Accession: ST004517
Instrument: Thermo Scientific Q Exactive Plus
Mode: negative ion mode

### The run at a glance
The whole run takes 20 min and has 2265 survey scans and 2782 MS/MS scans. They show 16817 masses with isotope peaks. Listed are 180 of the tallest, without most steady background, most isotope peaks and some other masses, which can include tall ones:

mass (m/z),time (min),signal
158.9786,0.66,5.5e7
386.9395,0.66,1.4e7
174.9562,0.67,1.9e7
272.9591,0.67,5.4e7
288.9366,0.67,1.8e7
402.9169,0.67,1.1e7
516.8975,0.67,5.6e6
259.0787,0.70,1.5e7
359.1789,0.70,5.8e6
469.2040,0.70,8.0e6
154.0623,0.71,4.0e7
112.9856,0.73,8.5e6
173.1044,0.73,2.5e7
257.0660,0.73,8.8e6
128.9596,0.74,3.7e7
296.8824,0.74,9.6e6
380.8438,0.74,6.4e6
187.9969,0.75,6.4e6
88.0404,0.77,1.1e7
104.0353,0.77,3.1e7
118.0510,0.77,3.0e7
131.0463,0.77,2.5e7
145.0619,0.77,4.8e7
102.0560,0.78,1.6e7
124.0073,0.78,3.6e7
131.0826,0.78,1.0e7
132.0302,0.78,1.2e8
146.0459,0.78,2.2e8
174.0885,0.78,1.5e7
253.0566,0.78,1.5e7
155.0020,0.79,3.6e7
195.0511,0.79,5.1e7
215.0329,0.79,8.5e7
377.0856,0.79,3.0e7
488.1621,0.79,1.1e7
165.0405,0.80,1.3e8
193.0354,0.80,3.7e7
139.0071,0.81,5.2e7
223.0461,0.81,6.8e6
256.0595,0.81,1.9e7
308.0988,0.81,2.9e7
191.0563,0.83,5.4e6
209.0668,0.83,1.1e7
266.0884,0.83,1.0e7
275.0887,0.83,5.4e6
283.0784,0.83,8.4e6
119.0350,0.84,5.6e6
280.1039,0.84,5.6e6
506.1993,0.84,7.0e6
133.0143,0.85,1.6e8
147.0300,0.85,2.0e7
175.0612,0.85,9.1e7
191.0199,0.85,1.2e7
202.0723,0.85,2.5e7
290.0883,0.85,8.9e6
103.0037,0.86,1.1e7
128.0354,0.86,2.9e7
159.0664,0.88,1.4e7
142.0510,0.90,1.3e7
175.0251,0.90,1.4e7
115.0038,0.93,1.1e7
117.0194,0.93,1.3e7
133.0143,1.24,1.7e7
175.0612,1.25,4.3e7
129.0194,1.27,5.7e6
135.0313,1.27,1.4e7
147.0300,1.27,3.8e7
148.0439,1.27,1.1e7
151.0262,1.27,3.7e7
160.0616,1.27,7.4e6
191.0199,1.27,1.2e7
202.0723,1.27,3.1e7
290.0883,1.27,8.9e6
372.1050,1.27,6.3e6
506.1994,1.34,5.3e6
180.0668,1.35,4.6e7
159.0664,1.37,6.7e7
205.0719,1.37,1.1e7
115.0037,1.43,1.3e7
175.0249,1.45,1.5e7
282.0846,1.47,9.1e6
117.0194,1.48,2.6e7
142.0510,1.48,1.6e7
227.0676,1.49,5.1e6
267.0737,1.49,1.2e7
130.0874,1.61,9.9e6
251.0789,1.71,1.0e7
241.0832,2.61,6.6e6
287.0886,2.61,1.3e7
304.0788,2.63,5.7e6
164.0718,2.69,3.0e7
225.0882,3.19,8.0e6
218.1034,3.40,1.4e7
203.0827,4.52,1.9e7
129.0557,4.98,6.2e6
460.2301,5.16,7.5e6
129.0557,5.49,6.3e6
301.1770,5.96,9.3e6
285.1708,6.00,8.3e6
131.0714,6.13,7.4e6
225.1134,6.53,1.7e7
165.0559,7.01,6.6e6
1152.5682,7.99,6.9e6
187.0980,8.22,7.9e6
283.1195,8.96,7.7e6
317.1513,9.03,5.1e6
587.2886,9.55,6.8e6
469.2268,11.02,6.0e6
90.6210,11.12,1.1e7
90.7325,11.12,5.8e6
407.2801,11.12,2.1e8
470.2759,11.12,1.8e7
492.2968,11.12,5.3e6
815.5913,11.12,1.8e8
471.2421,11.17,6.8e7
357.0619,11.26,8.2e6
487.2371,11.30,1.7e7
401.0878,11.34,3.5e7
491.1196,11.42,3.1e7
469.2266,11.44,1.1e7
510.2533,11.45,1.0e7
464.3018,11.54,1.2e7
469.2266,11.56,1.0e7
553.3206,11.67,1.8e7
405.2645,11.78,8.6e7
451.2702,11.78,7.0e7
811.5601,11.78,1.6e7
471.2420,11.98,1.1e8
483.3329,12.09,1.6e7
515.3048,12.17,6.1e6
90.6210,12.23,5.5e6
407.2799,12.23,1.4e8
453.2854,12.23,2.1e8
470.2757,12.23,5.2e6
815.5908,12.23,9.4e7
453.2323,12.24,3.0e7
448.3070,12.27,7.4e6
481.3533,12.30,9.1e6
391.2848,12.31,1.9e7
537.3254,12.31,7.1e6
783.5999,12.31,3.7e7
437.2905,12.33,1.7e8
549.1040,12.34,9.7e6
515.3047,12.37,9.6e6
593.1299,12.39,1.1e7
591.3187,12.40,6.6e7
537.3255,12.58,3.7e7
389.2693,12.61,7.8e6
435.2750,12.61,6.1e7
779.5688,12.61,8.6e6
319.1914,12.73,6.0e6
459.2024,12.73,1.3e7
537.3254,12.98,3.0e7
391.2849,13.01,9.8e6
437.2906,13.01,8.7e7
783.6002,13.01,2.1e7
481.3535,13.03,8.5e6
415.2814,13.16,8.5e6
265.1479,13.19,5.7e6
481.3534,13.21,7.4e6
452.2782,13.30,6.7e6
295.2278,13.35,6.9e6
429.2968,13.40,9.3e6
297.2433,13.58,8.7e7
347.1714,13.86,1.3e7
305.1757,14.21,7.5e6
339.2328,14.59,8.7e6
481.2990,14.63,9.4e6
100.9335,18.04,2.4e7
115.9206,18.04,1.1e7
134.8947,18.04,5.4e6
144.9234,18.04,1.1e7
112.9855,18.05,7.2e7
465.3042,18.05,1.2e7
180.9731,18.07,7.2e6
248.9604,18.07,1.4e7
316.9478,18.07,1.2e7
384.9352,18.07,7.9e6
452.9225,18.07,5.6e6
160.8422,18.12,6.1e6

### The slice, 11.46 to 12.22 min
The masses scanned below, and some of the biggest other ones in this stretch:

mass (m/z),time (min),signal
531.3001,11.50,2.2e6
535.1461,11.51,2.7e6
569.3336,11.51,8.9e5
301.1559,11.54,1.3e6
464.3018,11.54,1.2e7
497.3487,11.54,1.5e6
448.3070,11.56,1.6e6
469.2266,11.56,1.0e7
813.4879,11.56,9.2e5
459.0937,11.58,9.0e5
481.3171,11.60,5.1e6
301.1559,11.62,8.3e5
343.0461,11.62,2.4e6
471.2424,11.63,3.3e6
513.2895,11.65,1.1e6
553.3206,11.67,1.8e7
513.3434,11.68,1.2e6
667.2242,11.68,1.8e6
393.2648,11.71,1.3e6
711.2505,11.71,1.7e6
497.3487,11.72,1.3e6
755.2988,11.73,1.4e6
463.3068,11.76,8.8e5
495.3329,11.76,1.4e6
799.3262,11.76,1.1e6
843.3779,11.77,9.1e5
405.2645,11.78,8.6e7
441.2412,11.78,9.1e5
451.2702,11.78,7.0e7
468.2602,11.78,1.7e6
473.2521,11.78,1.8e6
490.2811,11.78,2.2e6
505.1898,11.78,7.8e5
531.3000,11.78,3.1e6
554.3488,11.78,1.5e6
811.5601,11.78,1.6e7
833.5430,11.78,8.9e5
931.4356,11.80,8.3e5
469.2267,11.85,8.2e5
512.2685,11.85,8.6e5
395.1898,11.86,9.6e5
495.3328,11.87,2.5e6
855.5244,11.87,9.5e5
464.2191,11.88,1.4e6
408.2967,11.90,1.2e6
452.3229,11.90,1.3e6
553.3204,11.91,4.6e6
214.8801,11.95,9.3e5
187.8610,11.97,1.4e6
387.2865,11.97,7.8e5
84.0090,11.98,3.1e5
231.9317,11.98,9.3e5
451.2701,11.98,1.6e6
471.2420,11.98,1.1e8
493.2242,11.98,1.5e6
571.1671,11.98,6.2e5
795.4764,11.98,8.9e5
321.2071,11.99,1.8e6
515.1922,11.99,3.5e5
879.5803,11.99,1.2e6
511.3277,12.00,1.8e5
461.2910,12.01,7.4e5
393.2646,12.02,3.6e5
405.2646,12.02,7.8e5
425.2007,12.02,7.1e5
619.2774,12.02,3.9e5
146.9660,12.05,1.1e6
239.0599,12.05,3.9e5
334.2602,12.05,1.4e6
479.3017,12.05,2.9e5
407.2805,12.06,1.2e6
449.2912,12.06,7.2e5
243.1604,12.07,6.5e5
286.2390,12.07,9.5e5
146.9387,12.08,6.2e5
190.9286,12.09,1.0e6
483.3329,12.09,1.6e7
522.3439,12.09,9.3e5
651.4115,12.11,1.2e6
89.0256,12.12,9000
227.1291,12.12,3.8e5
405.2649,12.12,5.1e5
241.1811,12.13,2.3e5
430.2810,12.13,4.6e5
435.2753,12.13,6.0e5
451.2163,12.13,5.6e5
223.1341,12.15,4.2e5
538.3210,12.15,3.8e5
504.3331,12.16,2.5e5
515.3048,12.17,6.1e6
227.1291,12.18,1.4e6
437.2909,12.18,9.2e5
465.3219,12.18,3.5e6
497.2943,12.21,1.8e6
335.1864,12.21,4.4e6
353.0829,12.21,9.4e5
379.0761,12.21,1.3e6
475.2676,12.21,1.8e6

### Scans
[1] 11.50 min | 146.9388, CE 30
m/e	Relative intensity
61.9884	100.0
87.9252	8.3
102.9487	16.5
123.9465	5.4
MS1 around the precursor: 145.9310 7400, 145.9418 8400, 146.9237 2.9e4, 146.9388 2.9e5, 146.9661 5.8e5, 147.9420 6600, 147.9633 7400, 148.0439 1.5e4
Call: Likely inorganic or metal-containing ion. Confidence 0.80. The spectrum may be mixed.

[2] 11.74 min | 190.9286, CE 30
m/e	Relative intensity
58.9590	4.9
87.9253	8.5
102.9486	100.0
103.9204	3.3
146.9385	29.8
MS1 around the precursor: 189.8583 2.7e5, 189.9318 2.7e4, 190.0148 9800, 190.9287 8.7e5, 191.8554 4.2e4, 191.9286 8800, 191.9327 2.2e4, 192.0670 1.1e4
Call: Likely inorganic or metal-containing ion. Confidence 0.80.

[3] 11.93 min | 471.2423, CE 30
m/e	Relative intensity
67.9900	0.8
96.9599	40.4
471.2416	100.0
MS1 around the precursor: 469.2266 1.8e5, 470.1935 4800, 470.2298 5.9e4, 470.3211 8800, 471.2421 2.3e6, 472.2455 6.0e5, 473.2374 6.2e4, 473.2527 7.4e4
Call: Tentatively Ursodeoxycholic acid 3-sulfate, CC(CCC(=O)O)C1CCC2C3C(O)CC4CC(OS(=O)(=O)O)CCC4(C)C3CCC12C or a related isomer (C24H40O7S, [M-H]-). This scan alone may not settle the call. Confidence 0.65.
Annotated peaks:
- 471.2416 precursor
- 96.9599 HO4S-
Structure candidates for C24H40O7S [M-H]-, most likely first:
- Ursodeoxycholic acid 3-sulfate, CC(CCC(=O)O)C1CCC2C3C(O)CC4CC(OS(=O)(=O)O)CCC4(C)C3CCC12C: 0.09
- 3-Ketopetromyzonol sulfate, CC(CCCOS(=O)(=O)O)C1CCC2C3C(O)CC4CC(=O)CCC4(C)C3CC(O)C12C: 0.08
- CC(CCCOS(=O)(=O)O)C1CCCC2C1C(O)CC1C2C(O)CC2CC(=O)CCC21C: 0.05
- deoxycholic acid 12-sulfate, CC(CCC(=O)O)C1CCC2C3CCC4CC(O)CCC4(C)C3CC(OS(=O)(=O)O)C12C: 0.04
- not listed: 0.74

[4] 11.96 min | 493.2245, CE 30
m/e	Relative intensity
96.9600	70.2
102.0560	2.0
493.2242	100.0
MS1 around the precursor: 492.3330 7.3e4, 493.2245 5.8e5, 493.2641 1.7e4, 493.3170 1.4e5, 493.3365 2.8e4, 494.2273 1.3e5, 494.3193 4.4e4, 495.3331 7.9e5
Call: Appears at about the same time as scan 3, and together they fit one molecule, C24H40O7S, as [M-H]- there and [M+Na-2H]- here. Tentatively Ursodeoxycholic acid 3-sulfate, CC(CCC(=O)O)C1CCC2C3C(O)CC4CC(OS(=O)(=O)O)CCC4(C)C3CCC12C or a related isomer (C24H40O7S, [M+Na-2H]-). Confidence 0.65. Class: Steroids and steroid derivatives. This ion alone may not settle the call.
Annotated peaks:
- 493.2242 precursor
- 96.9600 HO4S-

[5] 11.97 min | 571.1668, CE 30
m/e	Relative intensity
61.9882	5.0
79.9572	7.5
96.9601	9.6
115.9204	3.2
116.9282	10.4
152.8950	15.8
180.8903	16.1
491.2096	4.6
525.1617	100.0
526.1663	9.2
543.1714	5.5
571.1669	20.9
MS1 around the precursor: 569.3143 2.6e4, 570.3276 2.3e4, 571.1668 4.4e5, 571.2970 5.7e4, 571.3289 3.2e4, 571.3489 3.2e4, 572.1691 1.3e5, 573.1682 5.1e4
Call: Precursor loses CH2O2 to 525.1617. Ranked ion formulas (unconfirmed): C30H27N4O6S- 0.09. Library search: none.

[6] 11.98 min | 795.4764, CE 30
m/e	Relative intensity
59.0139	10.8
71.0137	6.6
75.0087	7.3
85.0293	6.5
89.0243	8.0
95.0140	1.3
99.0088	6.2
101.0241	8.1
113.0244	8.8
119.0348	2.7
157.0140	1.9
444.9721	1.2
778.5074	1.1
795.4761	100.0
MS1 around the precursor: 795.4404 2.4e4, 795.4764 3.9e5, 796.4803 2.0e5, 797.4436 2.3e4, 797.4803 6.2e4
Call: Formula: undetermined. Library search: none.

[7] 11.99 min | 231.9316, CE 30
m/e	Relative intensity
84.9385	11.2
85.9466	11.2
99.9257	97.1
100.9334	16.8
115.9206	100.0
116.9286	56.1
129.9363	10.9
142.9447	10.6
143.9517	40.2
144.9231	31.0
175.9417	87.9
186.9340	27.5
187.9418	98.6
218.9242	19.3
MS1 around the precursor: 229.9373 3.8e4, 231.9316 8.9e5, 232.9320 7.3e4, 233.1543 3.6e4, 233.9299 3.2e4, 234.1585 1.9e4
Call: Likely inorganic or metal-containing ion. Confidence 0.80.

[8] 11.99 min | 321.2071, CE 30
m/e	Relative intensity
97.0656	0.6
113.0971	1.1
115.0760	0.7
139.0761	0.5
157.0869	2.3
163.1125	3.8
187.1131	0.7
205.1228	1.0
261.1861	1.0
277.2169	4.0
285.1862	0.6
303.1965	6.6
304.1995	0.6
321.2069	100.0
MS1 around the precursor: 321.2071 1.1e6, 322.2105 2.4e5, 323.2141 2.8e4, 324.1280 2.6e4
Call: The ion is C19H29O4-. Confidence 1.00.
Annotated peaks:
- 321.2069 precursor
- 303.1965 C19H27O3- loss of H2O
- 285.1862 C19H25O2- loss of 2 H2O
- 277.2169 C18H29O2- loss of CO2
- 261.1861 C17H25O2- loss of C2H4O2
- 205.1228 C13H17O2- loss of C6H12O2
- 187.1131 C13H15O- loss of C6H14O3
- 163.1125 C11H15O- loss of C8H14O3
- 157.0869 C8H13O3- loss of C11H16O
- 139.0761 C8H11O2- loss of C11H18O2
- 115.0760 C6H11O2-
- 113.0971 C7H13O-
- 97.0656 C6H9O-

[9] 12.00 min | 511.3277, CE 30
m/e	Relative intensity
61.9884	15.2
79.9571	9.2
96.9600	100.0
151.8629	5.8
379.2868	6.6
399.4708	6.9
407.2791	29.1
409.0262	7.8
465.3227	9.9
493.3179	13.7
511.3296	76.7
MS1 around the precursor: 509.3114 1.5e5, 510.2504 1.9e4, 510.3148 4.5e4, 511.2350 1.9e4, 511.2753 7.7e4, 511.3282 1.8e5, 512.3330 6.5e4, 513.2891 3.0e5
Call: Best ion formula, uncertain: C28H47O8-. This scan alone may not settle the call.

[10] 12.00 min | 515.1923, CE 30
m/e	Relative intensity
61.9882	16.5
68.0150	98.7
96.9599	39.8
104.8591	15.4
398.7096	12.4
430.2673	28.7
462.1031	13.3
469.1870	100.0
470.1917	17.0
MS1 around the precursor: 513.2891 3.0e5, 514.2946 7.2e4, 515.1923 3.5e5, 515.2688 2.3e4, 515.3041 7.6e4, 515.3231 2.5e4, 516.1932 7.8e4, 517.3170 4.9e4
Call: Best ion formula, uncertain: C27H31O10-.

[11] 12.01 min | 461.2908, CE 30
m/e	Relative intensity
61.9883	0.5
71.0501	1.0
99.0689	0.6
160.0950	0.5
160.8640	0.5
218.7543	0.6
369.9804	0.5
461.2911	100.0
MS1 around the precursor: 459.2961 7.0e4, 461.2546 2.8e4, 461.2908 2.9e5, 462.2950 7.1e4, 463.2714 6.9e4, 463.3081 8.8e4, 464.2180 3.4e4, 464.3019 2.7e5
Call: Best ion formula, uncertain: C27H41O6-. This scan alone may not settle the call.

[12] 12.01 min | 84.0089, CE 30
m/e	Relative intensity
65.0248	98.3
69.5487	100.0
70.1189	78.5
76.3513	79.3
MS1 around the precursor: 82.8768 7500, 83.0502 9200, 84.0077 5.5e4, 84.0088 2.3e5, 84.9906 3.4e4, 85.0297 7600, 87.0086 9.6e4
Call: Best ion formula, uncertain: C3H2NO2-. This scan alone may not settle the call. Much of the strong signal is not assigned to this ion.

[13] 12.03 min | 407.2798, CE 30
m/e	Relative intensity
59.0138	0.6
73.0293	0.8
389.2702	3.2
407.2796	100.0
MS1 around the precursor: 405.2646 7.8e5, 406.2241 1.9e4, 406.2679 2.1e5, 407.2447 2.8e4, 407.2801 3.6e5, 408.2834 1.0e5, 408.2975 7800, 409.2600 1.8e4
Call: Best ion formula, uncertain: C24H39O5-. Confidence 0.78.
Annotated peaks:
- 407.2796 precursor
- 389.2702 C24H37O4- loss of H2O
- 73.0293 C3H5O2-
- 59.0138 C2H3O2-

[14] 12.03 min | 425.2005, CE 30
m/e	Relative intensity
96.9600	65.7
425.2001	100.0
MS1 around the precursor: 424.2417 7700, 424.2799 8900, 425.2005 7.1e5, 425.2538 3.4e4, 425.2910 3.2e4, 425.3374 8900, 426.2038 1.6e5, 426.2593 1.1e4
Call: Likely formula C22H34O6S ([M-H]-, ion C22H33O6S-). Confidence 0.96.
Annotated peaks:
- 425.2001 precursor
- 96.9600 HO4S-

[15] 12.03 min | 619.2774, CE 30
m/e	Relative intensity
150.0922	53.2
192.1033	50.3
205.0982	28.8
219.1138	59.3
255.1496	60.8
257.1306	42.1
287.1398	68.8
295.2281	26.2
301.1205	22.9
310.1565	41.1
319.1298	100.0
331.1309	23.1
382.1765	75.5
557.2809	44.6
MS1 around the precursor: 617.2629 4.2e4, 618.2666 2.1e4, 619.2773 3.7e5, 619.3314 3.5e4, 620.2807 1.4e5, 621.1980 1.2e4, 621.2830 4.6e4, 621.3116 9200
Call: Formula: undetermined. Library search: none.

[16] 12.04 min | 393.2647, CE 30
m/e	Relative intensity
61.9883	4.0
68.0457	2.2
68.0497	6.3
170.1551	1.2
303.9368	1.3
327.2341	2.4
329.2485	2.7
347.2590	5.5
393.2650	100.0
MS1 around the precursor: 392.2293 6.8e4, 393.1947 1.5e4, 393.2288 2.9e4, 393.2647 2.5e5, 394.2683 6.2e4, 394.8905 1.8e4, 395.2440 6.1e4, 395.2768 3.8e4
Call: Best ion formula, uncertain: C23H37O5-.

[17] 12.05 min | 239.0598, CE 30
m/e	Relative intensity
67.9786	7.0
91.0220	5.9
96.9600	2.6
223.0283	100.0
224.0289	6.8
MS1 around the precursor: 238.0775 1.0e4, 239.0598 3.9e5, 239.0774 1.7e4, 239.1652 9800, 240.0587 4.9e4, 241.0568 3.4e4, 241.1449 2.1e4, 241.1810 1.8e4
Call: Ranked ion formulas (unconfirmed): C8H15O6S- 0.81. The first would be C8H16O6S as [M-H]-. Under C8H15O6S-: fragment formulas: 223.0283 C7H11O6S-, 91.0220 C3H7OS-. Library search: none.

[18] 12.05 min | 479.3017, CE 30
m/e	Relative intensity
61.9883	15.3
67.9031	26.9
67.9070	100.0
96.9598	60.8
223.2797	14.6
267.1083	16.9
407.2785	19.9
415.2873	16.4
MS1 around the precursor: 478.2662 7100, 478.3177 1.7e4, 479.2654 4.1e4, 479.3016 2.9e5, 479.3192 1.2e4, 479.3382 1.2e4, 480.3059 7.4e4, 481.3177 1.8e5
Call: The ion is C27H43O7-. This scan alone may not settle the call. Much of the strong signal is not assigned to this ion.

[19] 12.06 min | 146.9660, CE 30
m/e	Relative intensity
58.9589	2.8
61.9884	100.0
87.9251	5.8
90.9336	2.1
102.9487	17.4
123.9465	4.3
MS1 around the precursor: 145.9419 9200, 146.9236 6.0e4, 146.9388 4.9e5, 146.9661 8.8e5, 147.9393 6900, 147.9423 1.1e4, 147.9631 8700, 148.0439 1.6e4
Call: Likely inorganic or metal-containing ion. This scan alone may not settle the call. Confidence 0.78.

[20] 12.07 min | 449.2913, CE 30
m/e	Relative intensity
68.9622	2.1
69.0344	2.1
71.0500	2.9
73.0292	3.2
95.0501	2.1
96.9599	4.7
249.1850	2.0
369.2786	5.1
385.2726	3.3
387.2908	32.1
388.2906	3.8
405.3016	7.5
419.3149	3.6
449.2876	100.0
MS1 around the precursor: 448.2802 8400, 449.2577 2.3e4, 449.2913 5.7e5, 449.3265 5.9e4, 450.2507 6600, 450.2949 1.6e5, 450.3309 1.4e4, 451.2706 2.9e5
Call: Precursor loses CO2 to 405.3016. Ranked ion formulas (unconfirmed): C26H41O6- 0.85. The first would be C26H42O6 as [M-H]-. Under C26H41O6-: fragment formulas: 405.3016 C25H41O4-, 387.2908 C25H39O3-, 369.2786 C25H37O2-, 249.1850 C16H25O2-, 95.0501 C6H7O-, 73.0292 C3H5O2-, 71.0500 C4H7O-, 69.0344 C4H5O-. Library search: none.

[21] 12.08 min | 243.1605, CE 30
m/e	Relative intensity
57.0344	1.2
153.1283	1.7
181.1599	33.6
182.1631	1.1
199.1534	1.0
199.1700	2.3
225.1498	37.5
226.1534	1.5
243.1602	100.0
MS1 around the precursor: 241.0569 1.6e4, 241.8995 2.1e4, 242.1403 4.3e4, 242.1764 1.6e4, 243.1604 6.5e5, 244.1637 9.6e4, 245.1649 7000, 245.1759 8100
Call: [M-H]- of C13H24O4; probably Brassylic acid, O=C(O)CCCCCCCCCCCC(=O)O or a near isomer. Confidence 0.86. Class: Fatty Acyls.
Annotated peaks:
- 243.1602 precursor
- 225.1498 C13H21O3- loss of H2O
- 199.1700 C12H23O2- loss of CO2
- 181.1599 C12H21O- loss of CH2O3
- 153.1283 C10H17O- loss of C3H6O3

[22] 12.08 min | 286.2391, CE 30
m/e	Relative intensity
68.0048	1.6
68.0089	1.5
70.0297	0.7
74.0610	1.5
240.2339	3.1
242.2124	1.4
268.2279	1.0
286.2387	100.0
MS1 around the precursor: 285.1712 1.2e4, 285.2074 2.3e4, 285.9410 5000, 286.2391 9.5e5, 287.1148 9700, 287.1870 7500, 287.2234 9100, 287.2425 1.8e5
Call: The ion is C16H32NO3-. Confidence 1.00.
Annotated peaks:
- 286.2387 precursor
- 268.2279 C16H30NO2- loss of H2O
- 242.2124 C14H28NO2- loss of C2H4O
- 240.2339 C15H30NO- loss of CH2O2
- 74.0610 C3H8NO-
- 70.0297 C3H4NO-

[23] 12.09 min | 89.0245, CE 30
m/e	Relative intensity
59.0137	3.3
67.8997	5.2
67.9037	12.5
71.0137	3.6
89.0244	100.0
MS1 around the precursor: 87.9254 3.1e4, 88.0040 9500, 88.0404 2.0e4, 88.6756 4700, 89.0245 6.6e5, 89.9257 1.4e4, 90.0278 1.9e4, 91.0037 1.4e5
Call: The ion is C3H5O3-.

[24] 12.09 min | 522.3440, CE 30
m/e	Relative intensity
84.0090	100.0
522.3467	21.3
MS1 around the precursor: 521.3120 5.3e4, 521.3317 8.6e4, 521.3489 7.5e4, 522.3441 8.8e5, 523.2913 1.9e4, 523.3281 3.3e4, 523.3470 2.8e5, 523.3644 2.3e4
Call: Formula only (level 4): C29H49NO7, [M-H]-.
Annotated peaks:
- 522.3467 precursor
- 84.0090 C3H2NO2-

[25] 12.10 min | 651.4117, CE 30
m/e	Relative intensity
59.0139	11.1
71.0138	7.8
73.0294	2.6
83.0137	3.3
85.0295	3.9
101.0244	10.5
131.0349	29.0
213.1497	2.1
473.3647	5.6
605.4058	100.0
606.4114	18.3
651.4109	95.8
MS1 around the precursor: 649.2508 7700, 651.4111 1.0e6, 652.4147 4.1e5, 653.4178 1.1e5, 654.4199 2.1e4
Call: The ion is C36H59O10-. Confidence 1.00. Class: Prenol lipids.
Annotated peaks:
- 651.4109 precursor
- 605.4058 C35H57O8- loss of CH2O2
- 473.3647 C30H49O4- loss of C6H10O6
- 131.0349 C5H7O4-
- 101.0244 C4H5O3-
- 71.0138 C3H3O2-
- 59.0139 C2H3O2-

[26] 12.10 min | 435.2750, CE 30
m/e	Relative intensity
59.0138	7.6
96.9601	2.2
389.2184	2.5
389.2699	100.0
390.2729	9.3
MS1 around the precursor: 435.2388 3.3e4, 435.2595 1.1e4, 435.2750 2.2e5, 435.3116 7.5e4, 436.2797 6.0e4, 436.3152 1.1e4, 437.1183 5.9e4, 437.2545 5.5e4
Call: The ion is C25H39O6-. Confidence 1.00. Class: Steroids and steroid derivatives.
Annotated peaks:
- 389.2699 C24H37O4- loss of CH2O2
- 59.0138 C2H3O2-

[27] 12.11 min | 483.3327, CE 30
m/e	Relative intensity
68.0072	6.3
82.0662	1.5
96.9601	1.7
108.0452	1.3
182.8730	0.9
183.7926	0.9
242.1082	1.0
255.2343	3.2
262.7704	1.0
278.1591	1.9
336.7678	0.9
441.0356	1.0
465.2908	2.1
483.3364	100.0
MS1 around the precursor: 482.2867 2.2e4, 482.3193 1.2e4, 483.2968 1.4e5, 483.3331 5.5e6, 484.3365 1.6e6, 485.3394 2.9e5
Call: Formula: undetermined. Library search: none.

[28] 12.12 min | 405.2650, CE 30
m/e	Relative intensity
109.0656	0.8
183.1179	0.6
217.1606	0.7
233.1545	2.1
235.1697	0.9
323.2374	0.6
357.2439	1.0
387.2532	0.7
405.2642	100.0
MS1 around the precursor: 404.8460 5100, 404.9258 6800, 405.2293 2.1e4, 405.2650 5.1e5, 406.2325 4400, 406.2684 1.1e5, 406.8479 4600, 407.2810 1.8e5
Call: The ion is C24H37O5-. Confidence 1.00. Class: Steroids and steroid derivatives.
Annotated peaks:
- 405.2642 precursor
- 387.2532 C24H35O4- loss of H2O
- 357.2439 C23H33O3- loss of CH4O2
- 323.2374 C23H31O-
- 235.1697 C15H23O2- loss of C9H14O3
- 233.1545 C15H21O2- loss of C9H16O3
- 217.1606 C15H21O- loss of C9H16O4
- 183.1179 C14H15-
- 109.0656 C7H9O-

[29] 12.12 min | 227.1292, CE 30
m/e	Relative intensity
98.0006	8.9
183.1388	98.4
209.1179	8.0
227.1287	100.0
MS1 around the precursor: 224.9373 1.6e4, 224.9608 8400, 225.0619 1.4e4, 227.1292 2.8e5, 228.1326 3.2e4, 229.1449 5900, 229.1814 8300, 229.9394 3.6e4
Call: Likely formula C12H20O4 ([M-H]-, ion C12H19O4-). Confidence 0.97.
Annotated peaks:
- 227.1287 precursor
- 209.1179 C12H17O3- loss of H2O
- 183.1388 C11H19O2- loss of CO2

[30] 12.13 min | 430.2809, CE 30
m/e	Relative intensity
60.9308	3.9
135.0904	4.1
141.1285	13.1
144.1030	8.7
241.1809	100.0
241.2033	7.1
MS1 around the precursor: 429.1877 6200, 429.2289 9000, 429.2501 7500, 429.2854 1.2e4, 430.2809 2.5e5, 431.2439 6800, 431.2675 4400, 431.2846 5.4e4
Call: Best ion formula, uncertain: C22H40NO7-. Confidence 0.74.
Annotated peaks:
- 241.1809 C14H25O3- loss of C8H15NO4
- 144.1030 C7H14NO2-
- 141.1285 C9H17O-

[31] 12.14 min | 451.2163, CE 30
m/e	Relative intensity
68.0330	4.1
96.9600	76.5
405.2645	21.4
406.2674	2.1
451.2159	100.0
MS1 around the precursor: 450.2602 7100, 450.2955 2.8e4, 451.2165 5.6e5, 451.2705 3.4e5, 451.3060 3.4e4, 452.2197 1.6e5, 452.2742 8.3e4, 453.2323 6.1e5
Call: Best ion formula, uncertain: C24H35O6S-. Confidence 0.54. Class: Steroids and steroid derivatives.
Annotated peaks:
- 451.2159 precursor
- 96.9600 HO4S-

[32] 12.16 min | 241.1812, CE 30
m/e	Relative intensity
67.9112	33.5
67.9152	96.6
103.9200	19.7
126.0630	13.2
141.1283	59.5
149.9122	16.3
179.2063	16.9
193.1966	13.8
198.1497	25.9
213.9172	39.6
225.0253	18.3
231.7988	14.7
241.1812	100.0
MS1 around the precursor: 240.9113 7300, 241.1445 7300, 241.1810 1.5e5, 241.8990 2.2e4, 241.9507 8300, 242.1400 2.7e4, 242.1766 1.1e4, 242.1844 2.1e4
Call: Elutes with scan 30, whose fragments include this mass, so it may be a piece formed before the scan. From this scan alone: Best ion formula, uncertain: C14H25O3-. Much of the strong signal is not assigned to this ion.

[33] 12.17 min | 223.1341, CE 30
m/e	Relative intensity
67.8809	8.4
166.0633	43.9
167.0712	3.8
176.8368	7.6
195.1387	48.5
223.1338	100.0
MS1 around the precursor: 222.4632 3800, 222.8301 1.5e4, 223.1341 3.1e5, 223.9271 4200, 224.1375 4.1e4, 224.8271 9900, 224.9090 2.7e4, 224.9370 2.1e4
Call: Likely formula C13H20O3 ([M-H]-, ion C13H19O3-). Confidence 0.86.
Annotated peaks:
- 223.1338 precursor
- 195.1387 C12H19O2- loss of CO
- 167.0712 C9H11O3- loss of C4H8
- 166.0633 C9H10O3-•
Structure candidates for C13H20O3 [M-H]-, most likely first:
- CC(C)(C)C(c1c(O)c(=O)c1=O)C(C)(C)C: 0.04
- 4,6-ditert-butyl-3-hydroxypyran-2-one, CC(C)(C)c1cc(C(C)(C)C)c(O)c(=O)o1: 0.03
- CCC(C)C1=C(O)C(=O)C(C)(CC)C(=O)C1 (in silico): 0.03
- not listed: 0.90

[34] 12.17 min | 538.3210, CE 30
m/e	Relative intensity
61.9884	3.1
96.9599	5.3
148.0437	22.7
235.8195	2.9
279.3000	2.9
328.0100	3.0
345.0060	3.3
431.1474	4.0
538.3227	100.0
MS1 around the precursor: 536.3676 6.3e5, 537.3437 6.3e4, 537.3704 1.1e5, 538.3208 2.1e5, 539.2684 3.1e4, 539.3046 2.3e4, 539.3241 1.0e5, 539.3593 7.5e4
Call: Best ion formula, uncertain: C29H48NO6S-. Confidence 0.76.
Annotated peaks:
- 538.3227 precursor
- 148.0437 C5H10NO2S-
- 96.9599 HO4S-

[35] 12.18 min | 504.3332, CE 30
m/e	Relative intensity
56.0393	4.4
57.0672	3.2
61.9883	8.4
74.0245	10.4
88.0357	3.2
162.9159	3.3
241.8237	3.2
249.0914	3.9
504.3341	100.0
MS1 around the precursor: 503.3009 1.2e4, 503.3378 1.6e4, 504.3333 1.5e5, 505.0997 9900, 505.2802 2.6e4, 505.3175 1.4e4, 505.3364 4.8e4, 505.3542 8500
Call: Best ion formula, uncertain: C29H46NO6-. Confidence 0.68.
Annotated peaks:
- 504.3341 precursor
- 249.0914 C17H13O2-
- 74.0245 C2H4NO2-

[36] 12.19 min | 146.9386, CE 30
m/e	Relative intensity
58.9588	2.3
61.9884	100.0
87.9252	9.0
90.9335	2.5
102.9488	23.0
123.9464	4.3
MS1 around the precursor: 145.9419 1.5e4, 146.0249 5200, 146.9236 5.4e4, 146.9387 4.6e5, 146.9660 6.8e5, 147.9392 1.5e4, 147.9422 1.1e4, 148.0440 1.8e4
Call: Likely inorganic or metal-containing ion. Confidence 0.80. The spectrum may be mixed.

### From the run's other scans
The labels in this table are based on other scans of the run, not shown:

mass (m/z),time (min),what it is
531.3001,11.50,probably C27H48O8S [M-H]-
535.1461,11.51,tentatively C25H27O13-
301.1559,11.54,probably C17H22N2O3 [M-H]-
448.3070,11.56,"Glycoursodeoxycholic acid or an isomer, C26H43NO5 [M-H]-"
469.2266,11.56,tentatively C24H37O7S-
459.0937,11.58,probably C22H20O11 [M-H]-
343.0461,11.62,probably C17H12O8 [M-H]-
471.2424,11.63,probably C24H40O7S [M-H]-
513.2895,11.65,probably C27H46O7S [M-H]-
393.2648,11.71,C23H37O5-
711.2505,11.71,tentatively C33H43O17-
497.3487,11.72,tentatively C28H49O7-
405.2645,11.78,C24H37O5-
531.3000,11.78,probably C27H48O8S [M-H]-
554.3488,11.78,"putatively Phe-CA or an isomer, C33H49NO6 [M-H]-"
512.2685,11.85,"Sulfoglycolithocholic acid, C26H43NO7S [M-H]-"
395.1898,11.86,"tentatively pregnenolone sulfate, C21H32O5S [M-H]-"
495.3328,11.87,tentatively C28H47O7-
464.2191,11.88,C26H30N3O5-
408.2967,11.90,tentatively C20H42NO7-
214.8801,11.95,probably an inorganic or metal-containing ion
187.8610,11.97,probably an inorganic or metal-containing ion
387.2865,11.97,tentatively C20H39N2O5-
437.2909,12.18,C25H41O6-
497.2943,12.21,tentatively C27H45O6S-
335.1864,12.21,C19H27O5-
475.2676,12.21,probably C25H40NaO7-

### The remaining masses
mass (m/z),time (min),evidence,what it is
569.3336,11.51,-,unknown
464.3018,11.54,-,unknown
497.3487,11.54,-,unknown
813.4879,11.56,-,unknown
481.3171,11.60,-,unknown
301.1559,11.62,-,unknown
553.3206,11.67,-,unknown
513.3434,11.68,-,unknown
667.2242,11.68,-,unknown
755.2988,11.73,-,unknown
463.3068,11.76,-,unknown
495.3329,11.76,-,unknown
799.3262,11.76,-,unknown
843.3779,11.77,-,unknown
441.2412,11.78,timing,probably [M+Cl]- of the molecule that gives 405.2645 (C24H38O5)
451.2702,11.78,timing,probably [M+HCOO]- of the molecule that gives 405.2645 (C24H38O5)
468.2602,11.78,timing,probably [M+NO3]- of the molecule that gives 405.2645 (C24H38O5)
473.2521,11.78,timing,probably [M-H+HCOONa]- of the molecule that gives 405.2645 (C24H38O5)
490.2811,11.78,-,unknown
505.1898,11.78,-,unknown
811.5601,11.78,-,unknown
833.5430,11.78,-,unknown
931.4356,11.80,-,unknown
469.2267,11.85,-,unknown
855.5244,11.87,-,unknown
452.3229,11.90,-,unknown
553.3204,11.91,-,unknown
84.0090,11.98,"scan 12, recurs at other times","tentatively C3H2NO2- (the spectrum may be mixed) (perhaps background, or a peak's tail)"
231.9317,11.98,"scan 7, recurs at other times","probably an inorganic or metal-containing ion (perhaps background, or a peak's tail)"
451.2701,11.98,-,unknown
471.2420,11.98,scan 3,"tentatively Ursodeoxycholic acid 3-sulfate or an isomer, C24H40O7S [M-H]-"
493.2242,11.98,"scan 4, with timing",probably [M+Na-2H]- of the molecule that gives 471.2420 (tentatively Ursodeoxycholic acid 3-sulfate or an isomer)
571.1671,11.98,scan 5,unknown
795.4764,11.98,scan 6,unknown
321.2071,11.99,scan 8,C19H29O4-
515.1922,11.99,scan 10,tentatively C27H31O10-
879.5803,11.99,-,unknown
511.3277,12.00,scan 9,tentatively C28H47O8-
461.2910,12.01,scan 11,tentatively C27H41O6-
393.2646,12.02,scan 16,tentatively C23H37O5-
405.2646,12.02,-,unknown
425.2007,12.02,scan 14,probably C22H34O6S [M-H]-
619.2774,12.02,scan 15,unknown
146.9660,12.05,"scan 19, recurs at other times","probably an inorganic or metal-containing ion (perhaps background, or a peak's tail)"
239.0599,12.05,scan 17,unknown
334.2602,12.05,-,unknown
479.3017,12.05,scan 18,probably C27H43O7- (the spectrum may be mixed)
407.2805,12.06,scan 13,tentatively C24H39O5-
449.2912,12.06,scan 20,unknown
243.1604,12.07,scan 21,"likely Brassylic acid or an isomer, C13H24O4 [M-H]-, usually a lab contaminant"
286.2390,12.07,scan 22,C16H32NO3-
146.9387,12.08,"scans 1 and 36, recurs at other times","probably an inorganic or metal-containing ion (perhaps background, or a peak's tail)"
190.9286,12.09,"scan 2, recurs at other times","probably an inorganic or metal-containing ion (perhaps background, or a peak's tail)"
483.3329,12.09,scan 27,unknown
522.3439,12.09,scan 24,probably C29H49NO7 [M-H]-
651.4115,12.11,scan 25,C36H59O10-
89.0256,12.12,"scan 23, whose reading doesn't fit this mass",unknown
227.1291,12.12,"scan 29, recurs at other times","probably C12H20O4 [M-H]- (perhaps background, or a peak's tail)"
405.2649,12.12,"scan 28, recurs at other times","C24H37O5- (perhaps background, or a peak's tail)"
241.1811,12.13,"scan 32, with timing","C14H25O3-, probably an in-source fragment of the molecule that gives 430.2810 (tentatively C22H40NO7-)"
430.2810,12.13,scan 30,tentatively C22H40NO7-
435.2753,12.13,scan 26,C25H39O6-
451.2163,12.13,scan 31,tentatively C24H35O6S-
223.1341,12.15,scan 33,probably C13H20O3 [M-H]-
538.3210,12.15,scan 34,tentatively C29H48NO6S-
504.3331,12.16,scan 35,tentatively C29H46NO6-
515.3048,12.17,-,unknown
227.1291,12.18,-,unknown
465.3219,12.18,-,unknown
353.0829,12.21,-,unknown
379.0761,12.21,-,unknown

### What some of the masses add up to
- At 11.78 min, 5 masses probably come from one molecule, C24H38O5: 405.2645 [M-H]-, 451.2702 [M+HCOO]-, 441.2412 [M+Cl]-, 468.2602 [M+NO3]- and 473.2521 [M-H+HCOONa]-.
- At 11.98 min, 2 masses probably come from one molecule, tentatively Ursodeoxycholic acid 3-sulfate or an isomer (C24H40O7S): 471.2420 [M-H]- and 493.2242 [M+Na-2H]-.